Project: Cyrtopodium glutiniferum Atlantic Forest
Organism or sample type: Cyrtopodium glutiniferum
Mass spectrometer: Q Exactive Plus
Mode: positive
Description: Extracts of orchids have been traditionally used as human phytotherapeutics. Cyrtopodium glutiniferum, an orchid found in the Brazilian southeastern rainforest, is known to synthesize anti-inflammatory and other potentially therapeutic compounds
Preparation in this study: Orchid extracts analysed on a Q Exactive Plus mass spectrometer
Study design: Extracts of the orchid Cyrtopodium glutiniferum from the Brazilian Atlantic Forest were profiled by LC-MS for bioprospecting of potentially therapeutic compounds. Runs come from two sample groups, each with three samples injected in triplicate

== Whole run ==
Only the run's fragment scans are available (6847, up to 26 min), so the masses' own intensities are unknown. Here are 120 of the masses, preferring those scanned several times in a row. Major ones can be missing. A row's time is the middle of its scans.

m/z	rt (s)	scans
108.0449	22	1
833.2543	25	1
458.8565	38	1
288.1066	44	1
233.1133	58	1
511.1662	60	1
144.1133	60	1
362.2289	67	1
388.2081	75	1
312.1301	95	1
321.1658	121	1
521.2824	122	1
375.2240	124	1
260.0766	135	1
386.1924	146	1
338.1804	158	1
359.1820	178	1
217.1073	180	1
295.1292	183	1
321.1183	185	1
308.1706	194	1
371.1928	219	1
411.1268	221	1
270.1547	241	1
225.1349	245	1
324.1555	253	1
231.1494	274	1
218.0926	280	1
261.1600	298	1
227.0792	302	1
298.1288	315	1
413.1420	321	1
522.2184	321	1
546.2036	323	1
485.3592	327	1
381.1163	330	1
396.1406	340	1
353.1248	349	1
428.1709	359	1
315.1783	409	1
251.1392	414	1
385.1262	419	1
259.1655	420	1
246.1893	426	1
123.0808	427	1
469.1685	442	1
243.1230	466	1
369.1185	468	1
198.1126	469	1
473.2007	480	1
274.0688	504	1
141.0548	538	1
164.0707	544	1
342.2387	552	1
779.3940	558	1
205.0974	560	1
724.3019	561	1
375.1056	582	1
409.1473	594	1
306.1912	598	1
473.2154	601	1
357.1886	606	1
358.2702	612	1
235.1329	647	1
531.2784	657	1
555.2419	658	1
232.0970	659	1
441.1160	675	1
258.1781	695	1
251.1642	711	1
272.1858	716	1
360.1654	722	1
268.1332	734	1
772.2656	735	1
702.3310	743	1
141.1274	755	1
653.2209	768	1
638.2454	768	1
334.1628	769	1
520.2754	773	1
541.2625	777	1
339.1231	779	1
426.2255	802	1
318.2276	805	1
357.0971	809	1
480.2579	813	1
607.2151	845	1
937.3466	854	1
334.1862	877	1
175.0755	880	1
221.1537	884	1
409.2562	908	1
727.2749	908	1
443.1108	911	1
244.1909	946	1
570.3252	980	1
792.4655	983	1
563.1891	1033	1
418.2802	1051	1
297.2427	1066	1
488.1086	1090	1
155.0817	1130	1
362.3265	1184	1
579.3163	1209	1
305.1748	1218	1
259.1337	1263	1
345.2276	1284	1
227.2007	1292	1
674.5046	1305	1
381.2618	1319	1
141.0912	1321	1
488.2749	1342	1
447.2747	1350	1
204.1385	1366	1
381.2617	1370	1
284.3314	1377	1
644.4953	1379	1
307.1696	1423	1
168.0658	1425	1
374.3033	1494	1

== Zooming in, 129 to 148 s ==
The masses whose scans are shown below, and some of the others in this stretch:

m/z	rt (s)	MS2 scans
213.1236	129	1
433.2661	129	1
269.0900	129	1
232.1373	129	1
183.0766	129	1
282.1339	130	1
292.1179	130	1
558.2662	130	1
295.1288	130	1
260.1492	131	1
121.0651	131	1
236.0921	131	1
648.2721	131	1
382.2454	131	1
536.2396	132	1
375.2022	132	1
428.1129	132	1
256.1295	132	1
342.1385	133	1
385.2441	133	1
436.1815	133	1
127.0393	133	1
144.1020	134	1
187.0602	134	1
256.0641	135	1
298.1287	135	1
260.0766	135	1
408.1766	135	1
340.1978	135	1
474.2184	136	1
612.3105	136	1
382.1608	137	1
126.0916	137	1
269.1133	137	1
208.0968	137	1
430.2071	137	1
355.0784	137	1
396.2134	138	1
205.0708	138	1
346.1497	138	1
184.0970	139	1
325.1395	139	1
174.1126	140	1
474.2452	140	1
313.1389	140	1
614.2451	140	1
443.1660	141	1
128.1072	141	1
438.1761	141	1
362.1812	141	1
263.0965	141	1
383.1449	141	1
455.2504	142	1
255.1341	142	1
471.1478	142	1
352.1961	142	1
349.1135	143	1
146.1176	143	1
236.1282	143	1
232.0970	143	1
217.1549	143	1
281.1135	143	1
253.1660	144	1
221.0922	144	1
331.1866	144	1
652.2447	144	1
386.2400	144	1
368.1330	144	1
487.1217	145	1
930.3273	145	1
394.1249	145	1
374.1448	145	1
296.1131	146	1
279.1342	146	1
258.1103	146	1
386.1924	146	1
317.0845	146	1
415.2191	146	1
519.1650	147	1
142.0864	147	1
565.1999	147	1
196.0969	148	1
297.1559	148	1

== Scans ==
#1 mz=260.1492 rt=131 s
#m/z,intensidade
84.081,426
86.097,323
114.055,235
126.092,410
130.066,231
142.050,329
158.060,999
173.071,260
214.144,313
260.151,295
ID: The ion is C12H22NO5+. (p = 0.98).
Annotated peaks: 260.151 precursor; 214.144 C11H20NO3+ loss of CH2O2; 158.060 C10H8NO+; 142.050 C6H8NO3+; 130.066 C9H8N+; 126.092 C7H12NO+; 114.055 C5H8NO2+; 86.097 C5H12N+; 84.081 C5H10N+

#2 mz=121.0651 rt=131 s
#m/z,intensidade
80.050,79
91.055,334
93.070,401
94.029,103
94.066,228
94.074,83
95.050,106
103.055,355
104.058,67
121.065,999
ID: The ion is C8H9O+. (p = 1.00).
Annotated peaks: 121.065 precursor; 103.055 C8H7+ loss of H2O; 95.050 C6H7O+ loss of C2H2; 93.070 C7H9+ loss of CO; 91.055 C7H7+ loss of CH2O

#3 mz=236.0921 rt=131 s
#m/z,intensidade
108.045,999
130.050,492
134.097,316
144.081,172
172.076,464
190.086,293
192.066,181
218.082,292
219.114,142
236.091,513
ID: Neutral losses: H2O to 218.082, CH2O2 to 190.086, CH2O2 + H2O to 172.076. Small ions: 144.081 C10H10N+, 134.097 C9H12N+, 130.050 C5H8NO3+, 108.045 C6H6NO+. Formula: undetermined. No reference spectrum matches.

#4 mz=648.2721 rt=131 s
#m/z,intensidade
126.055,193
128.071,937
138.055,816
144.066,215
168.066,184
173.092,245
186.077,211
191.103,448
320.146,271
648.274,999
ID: Likely formula C26H41N5O14 ([M+H]+, ion C26H42N5O14+). (p = 0.78).
Ranked candidates: CC(=O)NC1C2OCC(O2)C(O)C1OC(C)C(=O)NC(C)C(=O)NC(CCC(=O)NC(CCCC(N)C(=O)O)C(=O)O)C(=O)O as [M+H]+ (21%); CC(=O)NC1C(O)OC(CO)C(O)C1OC(C)C(=O)NC(C)C(=O)NC(CCC(=O)NC(CCCC(N)C(=O)O)C(=O)O)C(=O)O as [M+H-H2O]+ (13%); none of these (66%)
Annotated peaks: 648.274 precursor; 320.146 C12H22N3O7+; 191.103 C7H15N2O4+; 186.077 C8H12NO4+; 173.092 C7H13N2O3+; 168.066 C8H10NO3+; 144.066 C6H10NO3+; 138.055 C7H8NO2+; 128.071 C6H10NO2+; 126.055 C6H8NO2+

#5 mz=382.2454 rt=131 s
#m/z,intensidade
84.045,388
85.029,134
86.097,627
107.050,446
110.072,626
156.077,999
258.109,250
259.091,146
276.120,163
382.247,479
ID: Small ions: 156.077 C6H10N3O2+, 110.072 C5H8N3+, 107.050 C7H7O+, 86.097 C5H12N+, 85.029 C4H5O2+, 84.045 C4H6NO+. Formula candidates: C18H32N5O4+, score 0.44. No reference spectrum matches.

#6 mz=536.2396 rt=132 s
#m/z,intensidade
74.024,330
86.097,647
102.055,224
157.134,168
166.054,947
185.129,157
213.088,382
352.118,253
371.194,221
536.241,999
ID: Likely formula C21H37N5O9S ([M+H]+, ion C21H38N5O9S+). (p = 0.95). Class: Polypeptides.
Annotated peaks: 536.241 precursor; 371.194 C16H27N4O6+; 352.118 C12H22N3O7S+; 213.088 C9H13N2O4+; 185.129 C9H17N2O2+; 166.054 C5H12NO3S+; 157.134 C8H17N2O+; 102.055 C4H8NO2+; 86.097 C5H12N+; 74.024 C2H4NO2+

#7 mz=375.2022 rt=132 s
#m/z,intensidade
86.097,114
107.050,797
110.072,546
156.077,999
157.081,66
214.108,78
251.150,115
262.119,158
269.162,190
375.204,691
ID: Best ion formula, uncertain: C19H27N4O4+. (p = 0.53).
Annotated peaks: 375.204 precursor; 269.162 C12H21N4O3+; 262.119 C13H16N3O3+; 251.150 C12H19N4O2+; 214.108 C10H16NO4+; 156.077 C6H10N3O2+; 110.072 C5H8N3+; 107.050 C7H7O+; 86.097 C5H12N+

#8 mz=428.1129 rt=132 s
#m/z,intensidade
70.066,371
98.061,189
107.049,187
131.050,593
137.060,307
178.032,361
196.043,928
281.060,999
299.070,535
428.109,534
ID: Neutral losses: C5H7NO3 to 299.070. Small ions: 137.060 C8H9O2+, 107.049 C7H7O+, 98.061 C5H8NO+. Formula: undetermined. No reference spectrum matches.

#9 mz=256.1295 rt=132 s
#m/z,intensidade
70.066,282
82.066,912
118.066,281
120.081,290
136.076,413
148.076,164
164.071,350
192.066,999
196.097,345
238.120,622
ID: Best ion formula, uncertain: C11H18N3O4+. (p = 0.79).
Annotated peaks: 238.120 C11H16N3O3+ loss of H2O; 196.097 C10H14NO3+ loss of CH4N2O; 192.066 C10H10NO3+; 164.071 C9H10NO2+ loss of C2H8N2O2; 148.076 C9H10NO+; 136.076 C8H10NO+; 120.081 C8H10N+; 118.066 C8H8N+; 82.066 C5H8N+; 70.066 C4H8N+

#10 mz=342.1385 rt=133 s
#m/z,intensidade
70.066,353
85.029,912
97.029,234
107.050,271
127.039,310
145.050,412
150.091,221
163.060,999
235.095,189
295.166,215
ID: Best ion formula, uncertain: C12H24NO10+. A better scan would help confirm this. (p = 0.53).
Annotated peaks: 163.060 C6H11O5+; 150.091 C9H12NO+; 145.050 C6H9O4+; 127.039 C6H7O3+; 107.050 C7H7O+; 97.029 C5H5O2+; 85.029 C4H5O2+

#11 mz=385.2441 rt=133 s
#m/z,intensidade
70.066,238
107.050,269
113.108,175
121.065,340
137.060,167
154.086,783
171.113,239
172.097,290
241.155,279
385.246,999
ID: Small ions: 172.097 C8H14NO3+, 171.113 C8H15N2O2+, 154.086 C8H12NO2+, 137.060 C8H9O2+, 121.065 C8H9O+, 113.108 C6H13N2+, 107.050 C7H7O+, 70.066 C4H8N+. Formula: undetermined. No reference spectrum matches.

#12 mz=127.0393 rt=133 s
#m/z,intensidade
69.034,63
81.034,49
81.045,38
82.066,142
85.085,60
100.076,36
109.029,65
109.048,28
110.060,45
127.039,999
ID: Neutral losses: H2O to 109.029, CH2O2 to 81.034. Small ions: 109.029 C6H5O2+, 81.045 C4H5N2+, 81.034 C5H5O+, 69.034 C4H5O+. Formula: undetermined. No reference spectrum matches.

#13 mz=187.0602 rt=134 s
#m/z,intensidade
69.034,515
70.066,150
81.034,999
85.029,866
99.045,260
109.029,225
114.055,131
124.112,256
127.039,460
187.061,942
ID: Neutral losses: C2H4O2 to 127.039. Small ions: 127.039 C6H7O3+, 114.055 C5H8NO2+, 109.029 C6H5O2+, 99.045 C5H7O2+, 85.029 C4H5O2+, 81.034 C5H5O+, 69.034 C4H5O+. Formula: undetermined. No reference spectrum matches.

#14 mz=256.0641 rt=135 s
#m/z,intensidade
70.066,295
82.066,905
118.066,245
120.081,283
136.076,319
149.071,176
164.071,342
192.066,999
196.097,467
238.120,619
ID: Small ions: 136.076 C8H10NO+, 120.081 C8H10N+, 118.066 C8H8N+, 82.066 C5H8N+, 70.066 C4H8N+. Formula: undetermined. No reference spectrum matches.

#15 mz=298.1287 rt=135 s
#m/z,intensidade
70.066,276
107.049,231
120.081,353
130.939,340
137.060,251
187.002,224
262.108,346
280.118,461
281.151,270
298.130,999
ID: Likely formula C14H19NO6 ([M+H]+, ion C14H20NO6+). (p = 0.84).
Annotated peaks: 298.130 precursor; 262.108 C14H16NO4+ loss of 2 H2O; 137.060 C8H9O2+; 120.081 C8H10N+; 107.049 C7H7O+; 70.066 C4H8N+

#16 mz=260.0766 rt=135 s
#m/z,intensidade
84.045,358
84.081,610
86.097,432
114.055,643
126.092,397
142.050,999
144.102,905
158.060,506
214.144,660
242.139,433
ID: Neutral losses: C6H8O6 to 84.045. Small ions: 142.050 C6H8NO3+, 126.092 C7H12NO+, 114.055 C5H8NO2+, 86.097 C5H12N+, 84.081 C5H10N+, 84.045 C4H6NO+. Formula: undetermined. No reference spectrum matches.

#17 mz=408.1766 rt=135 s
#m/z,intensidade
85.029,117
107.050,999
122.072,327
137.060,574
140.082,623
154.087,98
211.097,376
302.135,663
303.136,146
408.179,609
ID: Best ion formula, uncertain: C19H26N3O7+. Another ion of the same compound would help confirm this. (p = 0.60).
Annotated peaks: 408.179 precursor; 302.135 C12H20N3O6+; 211.097 C11H15O4+; 154.087 C8H12NO2+; 140.082 C6H10N3O+; 137.060 C8H9O2+; 122.072 C6H8N3+; 107.050 C7H7O+; 85.029 C4H5O2+

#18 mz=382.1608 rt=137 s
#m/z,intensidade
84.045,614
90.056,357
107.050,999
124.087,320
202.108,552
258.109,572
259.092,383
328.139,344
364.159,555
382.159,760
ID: Small ions: 124.087 C6H10N3+, 107.050 C7H7O+, 90.056 C3H8NO2+, 84.045 C4H6NO+. Formula: undetermined. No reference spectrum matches.

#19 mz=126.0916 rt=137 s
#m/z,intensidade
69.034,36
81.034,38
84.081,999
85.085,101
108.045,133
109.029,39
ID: The ion is C7H12NO+. (p = 1.00).
Annotated peaks: 84.081 C5H10N+ loss of C2H2O

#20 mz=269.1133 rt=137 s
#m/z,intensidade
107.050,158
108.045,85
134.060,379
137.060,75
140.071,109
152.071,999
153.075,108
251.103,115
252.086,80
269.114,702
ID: Likely formula C12H16N2O5 ([M+H]+, ion C12H17N2O5+). (p = 0.93).
Ranked candidates for C12H16N2O5 [M+H]+: Cc1ncc(CO)c(CNC(=O)CCC(=O)O)c1O (in silico) (12%); none of these (88%)
Annotated peaks: 269.114 precursor; 251.103 C12H15N2O4+ loss of H2O; 152.071 C8H10NO2+; 140.071 C7H10NO2+; 137.060 C8H9O2+; 134.060 C8H8NO+; 108.045 C6H6NO+; 107.050 C7H7O+

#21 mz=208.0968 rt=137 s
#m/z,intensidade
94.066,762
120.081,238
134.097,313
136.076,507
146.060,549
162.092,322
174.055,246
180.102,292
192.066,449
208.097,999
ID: Likely formula C11H13NO3 ([M+H]+, ion C11H14NO3+). (p = 0.78).
Annotated peaks: 208.097 precursor; 192.066 C10H10NO3+ loss of CH4; 180.102 C10H14NO2+ loss of CO; 174.055 C10H8NO2+; 162.092 C10H12NO+ loss of CH2O2; 146.060 C9H8NO+ loss of C2H6O2; 136.076 C8H10NO+ loss of C3H4O2; 134.097 C9H12N+ loss of C2H2O3; 120.081 C8H10N+ loss of C3H4O3; 94.066 C6H8N+

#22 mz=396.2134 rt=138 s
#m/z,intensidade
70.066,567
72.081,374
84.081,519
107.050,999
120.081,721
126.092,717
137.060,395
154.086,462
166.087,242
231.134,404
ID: Small ions: 126.092 C7H12NO+, 120.081 C8H10N+, 107.050 C7H7O+, 84.081 C5H10N+, 72.081 C4H10N+, 70.066 C4H8N+. Formula: undetermined. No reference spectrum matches.

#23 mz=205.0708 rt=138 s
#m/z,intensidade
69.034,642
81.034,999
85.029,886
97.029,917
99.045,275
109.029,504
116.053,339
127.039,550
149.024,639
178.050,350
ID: The ion is C8H13O6+. (p = 0.99).
Annotated peaks: 127.039 C6H7O3+ loss of C2H6O3; 109.029 C6H5O2+; 99.045 C5H7O2+; 97.029 C5H5O2+; 85.029 C4H5O2+; 81.034 C5H5O+; 69.034 C4H5O+

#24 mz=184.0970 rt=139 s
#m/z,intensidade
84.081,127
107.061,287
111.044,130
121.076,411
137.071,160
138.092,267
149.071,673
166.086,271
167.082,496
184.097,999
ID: The ion is C9H14NO3+. Another ion of the same compound would help confirm this. Much of the strong signal is not assigned to this ion.

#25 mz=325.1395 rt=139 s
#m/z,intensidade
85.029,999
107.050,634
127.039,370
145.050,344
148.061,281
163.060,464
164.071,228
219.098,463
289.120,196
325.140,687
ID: The ion is C15H21N2O6+. (p = 0.98).
Annotated peaks: 325.140 precursor; 289.120 C15H17N2O4+ loss of 2 H2O; 219.098 C8H15N2O5+; 164.071 C9H10NO2+; 163.060 C6H11O5+; 148.061 C5H10NO4+; 145.050 C6H9O4+; 127.039 C6H7O3+; 107.050 C7H7O+; 85.029 C4H5O2+

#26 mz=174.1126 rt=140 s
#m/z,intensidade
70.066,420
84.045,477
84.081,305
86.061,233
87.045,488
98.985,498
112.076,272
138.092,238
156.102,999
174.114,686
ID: Likely formula C8H15NO3 ([M+H]+, ion C8H16NO3+). (p = 0.84).
Annotated peaks: 174.114 precursor; 156.102 C8H14NO2+ loss of H2O; 138.092 C8H12NO+ loss of 2 H2O; 112.076 C6H10NO+ loss of C2H6O2; 87.045 C4H7O2+ loss of C4H9NO; 86.061 C4H8NO+ loss of C4H8O2; 84.081 C5H10N+ loss of C3H6O3; 84.045 C4H6NO+ loss of C4H10O2; 70.066 C4H8N+

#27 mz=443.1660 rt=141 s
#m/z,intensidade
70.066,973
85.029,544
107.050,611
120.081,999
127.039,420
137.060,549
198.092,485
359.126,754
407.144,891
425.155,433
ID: Small ions: 127.039 C6H7O3+, 120.081 C8H10N+, 107.050 C7H7O+, 85.029 C4H5O2+, 70.066 C4H8N+. Formula: undetermined. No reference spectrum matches.

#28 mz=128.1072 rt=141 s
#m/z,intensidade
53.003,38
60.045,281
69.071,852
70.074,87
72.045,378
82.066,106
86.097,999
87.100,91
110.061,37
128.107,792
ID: The ion is C7H14NO+. (p = 1.00).
Annotated peaks: 128.107 precursor; 86.097 C5H12N+ loss of C2H2O; 82.066 C5H8N+ loss of C2H6O; 72.045 C3H6NO+ loss of C4H8; 69.071 C5H9+ loss of C2H5NO; 60.045 C2H6NO+ loss of C5H8

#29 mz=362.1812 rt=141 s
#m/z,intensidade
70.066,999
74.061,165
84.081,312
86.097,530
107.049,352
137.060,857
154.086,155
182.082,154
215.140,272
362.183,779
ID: Small ions: 154.086 C8H12NO2+, 107.049 C7H7O+, 86.097 C5H12N+, 84.081 C5H10N+, 74.061 C3H8NO+. Formula: undetermined. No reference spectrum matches.

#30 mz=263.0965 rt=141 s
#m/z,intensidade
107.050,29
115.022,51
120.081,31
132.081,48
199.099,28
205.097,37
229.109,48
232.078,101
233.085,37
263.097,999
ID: Neutral losses: H2S to 229.109. Formula candidates: C12H15N4OS+, score 0.86. Top candidate: [M+H]+ of C12H14N4OS. Assuming C12H15N4OS+: peaks explained: 229.109 C12H13N4O+, 199.099 C11H11N4+, 132.081 C9H10N+, 120.081 C8H10N+, 115.022 C5H7OS+, 107.050 C7H7O+. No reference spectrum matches.

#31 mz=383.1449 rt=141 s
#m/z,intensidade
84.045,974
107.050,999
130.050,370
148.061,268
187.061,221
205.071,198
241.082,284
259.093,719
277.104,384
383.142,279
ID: Likely formula C17H22N2O8 ([M+H]+, ion C17H23N2O8+). (p = 0.94). Class: Carboxylic acids and derivatives.
Annotated peaks: 277.104 C10H17N2O7+; 259.093 C10H15N2O6+; 241.082 C10H13N2O5+; 205.071 C8H13O6+; 187.061 C8H11O5+; 148.061 C5H10NO4+; 130.050 C5H8NO3+; 107.050 C7H7O+; 84.045 C4H6NO+

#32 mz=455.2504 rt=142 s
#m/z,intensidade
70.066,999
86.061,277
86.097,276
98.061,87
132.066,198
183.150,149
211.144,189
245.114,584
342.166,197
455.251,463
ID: Likely formula C21H34N4O7 ([M+H]+, ion C21H35N4O7+). (p = 1.00).
Annotated peaks: 455.251 precursor; 342.166 C15H24N3O6+; 245.114 C10H17N2O5+; 211.144 C11H19N2O2+; 183.150 C10H19N2O+; 132.066 C5H10NO3+; 98.061 C5H8NO+; 86.097 C5H12N+; 86.061 C4H8NO+; 70.066 C4H8N+

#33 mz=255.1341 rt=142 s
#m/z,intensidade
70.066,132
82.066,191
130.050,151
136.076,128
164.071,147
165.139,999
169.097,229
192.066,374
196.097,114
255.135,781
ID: The ion is C12H19N2O4+. (p = 0.98).
Annotated peaks: 255.135 precursor; 192.066 C10H10NO3+; 169.097 C8H13N2O2+ loss of C4H6O2; 165.139 C10H17N2+ loss of C2H2O4; 164.071 C9H10NO2+ loss of C3H9NO2; 136.076 C8H10NO+; 130.050 C5H8NO3+; 82.066 C5H8N+; 70.066 C4H8N+

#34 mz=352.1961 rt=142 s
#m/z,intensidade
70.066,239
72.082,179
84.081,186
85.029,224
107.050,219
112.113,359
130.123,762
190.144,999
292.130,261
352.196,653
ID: Neutral losses: C6H10O5 to 190.144. Small ions: 130.123 C7H16NO+, 112.113 C7H14N+, 107.050 C7H7O+, 85.029 C4H5O2+, 84.081 C5H10N+. Formula candidates: C15H30NO8+, score 0.14. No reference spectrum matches.

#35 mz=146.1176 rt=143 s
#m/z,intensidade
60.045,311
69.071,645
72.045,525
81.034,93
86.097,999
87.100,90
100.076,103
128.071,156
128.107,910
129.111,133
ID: The ion is C7H16NO2+. (p = 1.00).
Annotated peaks: 128.107 C7H14NO+ loss of H2O; 100.076 C5H10NO+ loss of C2H6O; 86.097 C5H12N+ loss of C2H4O2; 72.045 C3H6NO+ loss of C4H10O; 69.071 C5H9+ loss of C2H7NO2; 60.045 C2H6NO+ loss of C5H10O

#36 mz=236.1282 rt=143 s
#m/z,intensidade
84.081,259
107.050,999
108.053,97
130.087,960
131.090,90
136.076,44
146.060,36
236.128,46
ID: Likely formula C13H17NO3 ([M+H]+, ion C13H18NO3+). (p = 0.98).
Annotated peaks: 236.128 precursor; 136.076 C8H10NO+; 130.087 C6H12NO2+; 107.050 C7H7O+; 84.081 C5H10N+

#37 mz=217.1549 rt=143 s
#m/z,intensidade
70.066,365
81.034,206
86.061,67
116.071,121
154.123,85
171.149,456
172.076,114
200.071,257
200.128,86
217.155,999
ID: The ion is C10H21N2O3+. (p = 0.95). Class: Carboxylic acids and derivatives.
Annotated peaks: 217.155 precursor; 200.128 C10H18NO3+ loss of NH3; 171.149 C9H19N2O+ loss of CH2O2; 154.123 C9H16NO+ loss of CH5NO2; 116.071 C5H10NO2+; 86.061 C4H8NO+; 81.034 C5H5O+; 70.066 C4H8N+

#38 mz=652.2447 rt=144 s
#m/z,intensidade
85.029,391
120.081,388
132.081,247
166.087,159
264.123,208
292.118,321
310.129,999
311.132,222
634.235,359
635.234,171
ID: Likely formula C27H41NO17 ([M+H]+, ion C27H42NO17+). (p = 0.99).
Annotated peaks: 634.235 C27H40NO16+ loss of H2O; 310.129 C15H20NO6+; 292.118 C15H18NO5+; 264.123 C14H18NO4+; 166.087 C9H12NO2+; 132.081 C9H10N+; 120.081 C8H10N+; 85.029 C4H5O2+

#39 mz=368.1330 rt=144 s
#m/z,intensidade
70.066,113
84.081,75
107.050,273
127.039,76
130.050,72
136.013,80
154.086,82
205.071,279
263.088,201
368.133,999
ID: Best ion formula, uncertain: C15H23NNaO8+. Another ion of the same compound would help confirm this. (p = 0.60).
Annotated peaks: 368.133 precursor; 205.071 C8H13O6+; 130.050 C5H8NO3+; 127.039 C6H7O3+; 107.050 C7H7O+; 84.081 C5H10N+; 70.066 C4H8N+

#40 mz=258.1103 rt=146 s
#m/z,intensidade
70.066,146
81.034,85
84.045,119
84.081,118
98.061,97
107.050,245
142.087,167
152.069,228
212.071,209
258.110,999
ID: Appears at about the same time as scan 36, and the two masses fit one molecule, C13H17NO3, as [M+H]+ there and [M+Na]+ here. Tentatively O=C(O)C1(NCc2ccccc2O)CCCC1 or a related isomer (C13H17NO3, [M+Na]+). (p = 0.50).
Annotated peaks: 258.110 precursor; 152.069 C6H11NNaO2+; 142.087 C7H12NO2+; 107.050 C7H7O+; 98.061 C5H8NO+; 84.081 C5H10N+; 84.045 C4H6NO+; 81.034 C5H5O+; 70.066 C4H8N+

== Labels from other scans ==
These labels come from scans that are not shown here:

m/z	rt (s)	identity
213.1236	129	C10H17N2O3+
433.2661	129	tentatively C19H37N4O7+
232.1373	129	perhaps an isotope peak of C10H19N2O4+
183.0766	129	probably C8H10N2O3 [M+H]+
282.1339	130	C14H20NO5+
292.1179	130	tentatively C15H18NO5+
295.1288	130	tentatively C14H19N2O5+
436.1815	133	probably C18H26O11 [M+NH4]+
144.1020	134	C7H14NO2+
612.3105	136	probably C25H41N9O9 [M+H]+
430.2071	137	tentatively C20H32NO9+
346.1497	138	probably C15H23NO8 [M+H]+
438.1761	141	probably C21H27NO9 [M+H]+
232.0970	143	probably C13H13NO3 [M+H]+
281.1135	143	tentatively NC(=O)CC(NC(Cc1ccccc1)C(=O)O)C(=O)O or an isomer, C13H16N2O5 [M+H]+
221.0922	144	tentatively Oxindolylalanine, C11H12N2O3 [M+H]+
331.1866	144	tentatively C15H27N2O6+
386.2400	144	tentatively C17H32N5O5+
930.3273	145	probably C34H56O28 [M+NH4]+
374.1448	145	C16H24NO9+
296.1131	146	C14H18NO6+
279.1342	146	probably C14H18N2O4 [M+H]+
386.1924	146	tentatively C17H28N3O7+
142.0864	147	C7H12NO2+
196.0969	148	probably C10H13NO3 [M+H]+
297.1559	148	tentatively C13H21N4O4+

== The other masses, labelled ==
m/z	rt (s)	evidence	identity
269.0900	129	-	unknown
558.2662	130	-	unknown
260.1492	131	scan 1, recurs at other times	C12H22NO5+ (perhaps background, or a peak's tail)
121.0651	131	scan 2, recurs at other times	C8H9O+ (perhaps background, or a peak's tail)
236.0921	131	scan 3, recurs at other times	unknown (perhaps background, or a peak's tail)
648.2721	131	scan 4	probably C26H41N5O14 [M+H]+
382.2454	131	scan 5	unknown
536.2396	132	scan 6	probably C21H37N5O9S [M+H]+
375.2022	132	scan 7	tentatively C19H27N4O4+
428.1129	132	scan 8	unknown
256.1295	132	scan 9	tentatively C11H18N3O4+
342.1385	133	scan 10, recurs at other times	tentatively C12H24NO10+ (perhaps background, or a peak's tail)
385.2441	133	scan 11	unknown
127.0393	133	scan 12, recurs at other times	unknown (perhaps background, or a peak's tail)
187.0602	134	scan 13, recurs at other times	unknown (perhaps background, or a peak's tail)
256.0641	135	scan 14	unknown
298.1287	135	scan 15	probably C14H19NO6 [M+H]+
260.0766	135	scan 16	unknown
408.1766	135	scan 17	tentatively C19H26N3O7+
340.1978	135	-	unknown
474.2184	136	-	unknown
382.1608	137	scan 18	unknown
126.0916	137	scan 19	C7H12NO+
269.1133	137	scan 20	probably C12H16N2O5 [M+H]+
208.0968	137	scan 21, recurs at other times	probably C11H13NO3 [M+H]+ (perhaps background, or a peak's tail)
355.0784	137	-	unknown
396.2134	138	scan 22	unknown
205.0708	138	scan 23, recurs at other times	C8H13O6+ (perhaps background, or a peak's tail)
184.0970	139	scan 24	probably C9H14NO3+ (the spectrum may be mixed)
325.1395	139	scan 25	C15H21N2O6+
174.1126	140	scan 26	probably C8H15NO3 [M+H]+
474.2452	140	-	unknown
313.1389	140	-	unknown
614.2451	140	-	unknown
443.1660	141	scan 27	unknown
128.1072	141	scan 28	C7H14NO+
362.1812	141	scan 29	unknown
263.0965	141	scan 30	unknown
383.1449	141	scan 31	probably C17H22N2O8 [M+H]+
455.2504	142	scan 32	probably C21H34N4O7 [M+H]+
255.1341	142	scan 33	C12H19N2O4+
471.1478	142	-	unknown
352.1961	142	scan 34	unknown
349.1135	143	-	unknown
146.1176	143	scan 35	C7H16NO2+
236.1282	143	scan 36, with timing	probably [M+H]+ of the molecule that gives 258.1103 (tentatively O=C(O)C1(NCc2ccccc2O)CCCC1 or an isomer)
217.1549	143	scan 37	C10H21N2O3+
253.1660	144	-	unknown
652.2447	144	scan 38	probably C27H41NO17 [M+H]+
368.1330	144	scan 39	tentatively C15H23NNaO8+
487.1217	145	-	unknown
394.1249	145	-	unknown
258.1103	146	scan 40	tentatively O=C(O)C1(NCc2ccccc2O)CCCC1 or an isomer, C13H17NO3 [M+Na]+
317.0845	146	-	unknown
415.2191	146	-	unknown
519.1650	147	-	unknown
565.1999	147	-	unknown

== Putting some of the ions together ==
- At 146 s, 2 masses probably come from one molecule, tentatively O=C(O)C1(NCc2ccccc2O)CCCC1 or an isomer (C13H17NO3): 258.1103 [M+Na]+ and 236.1282 [M+H]+.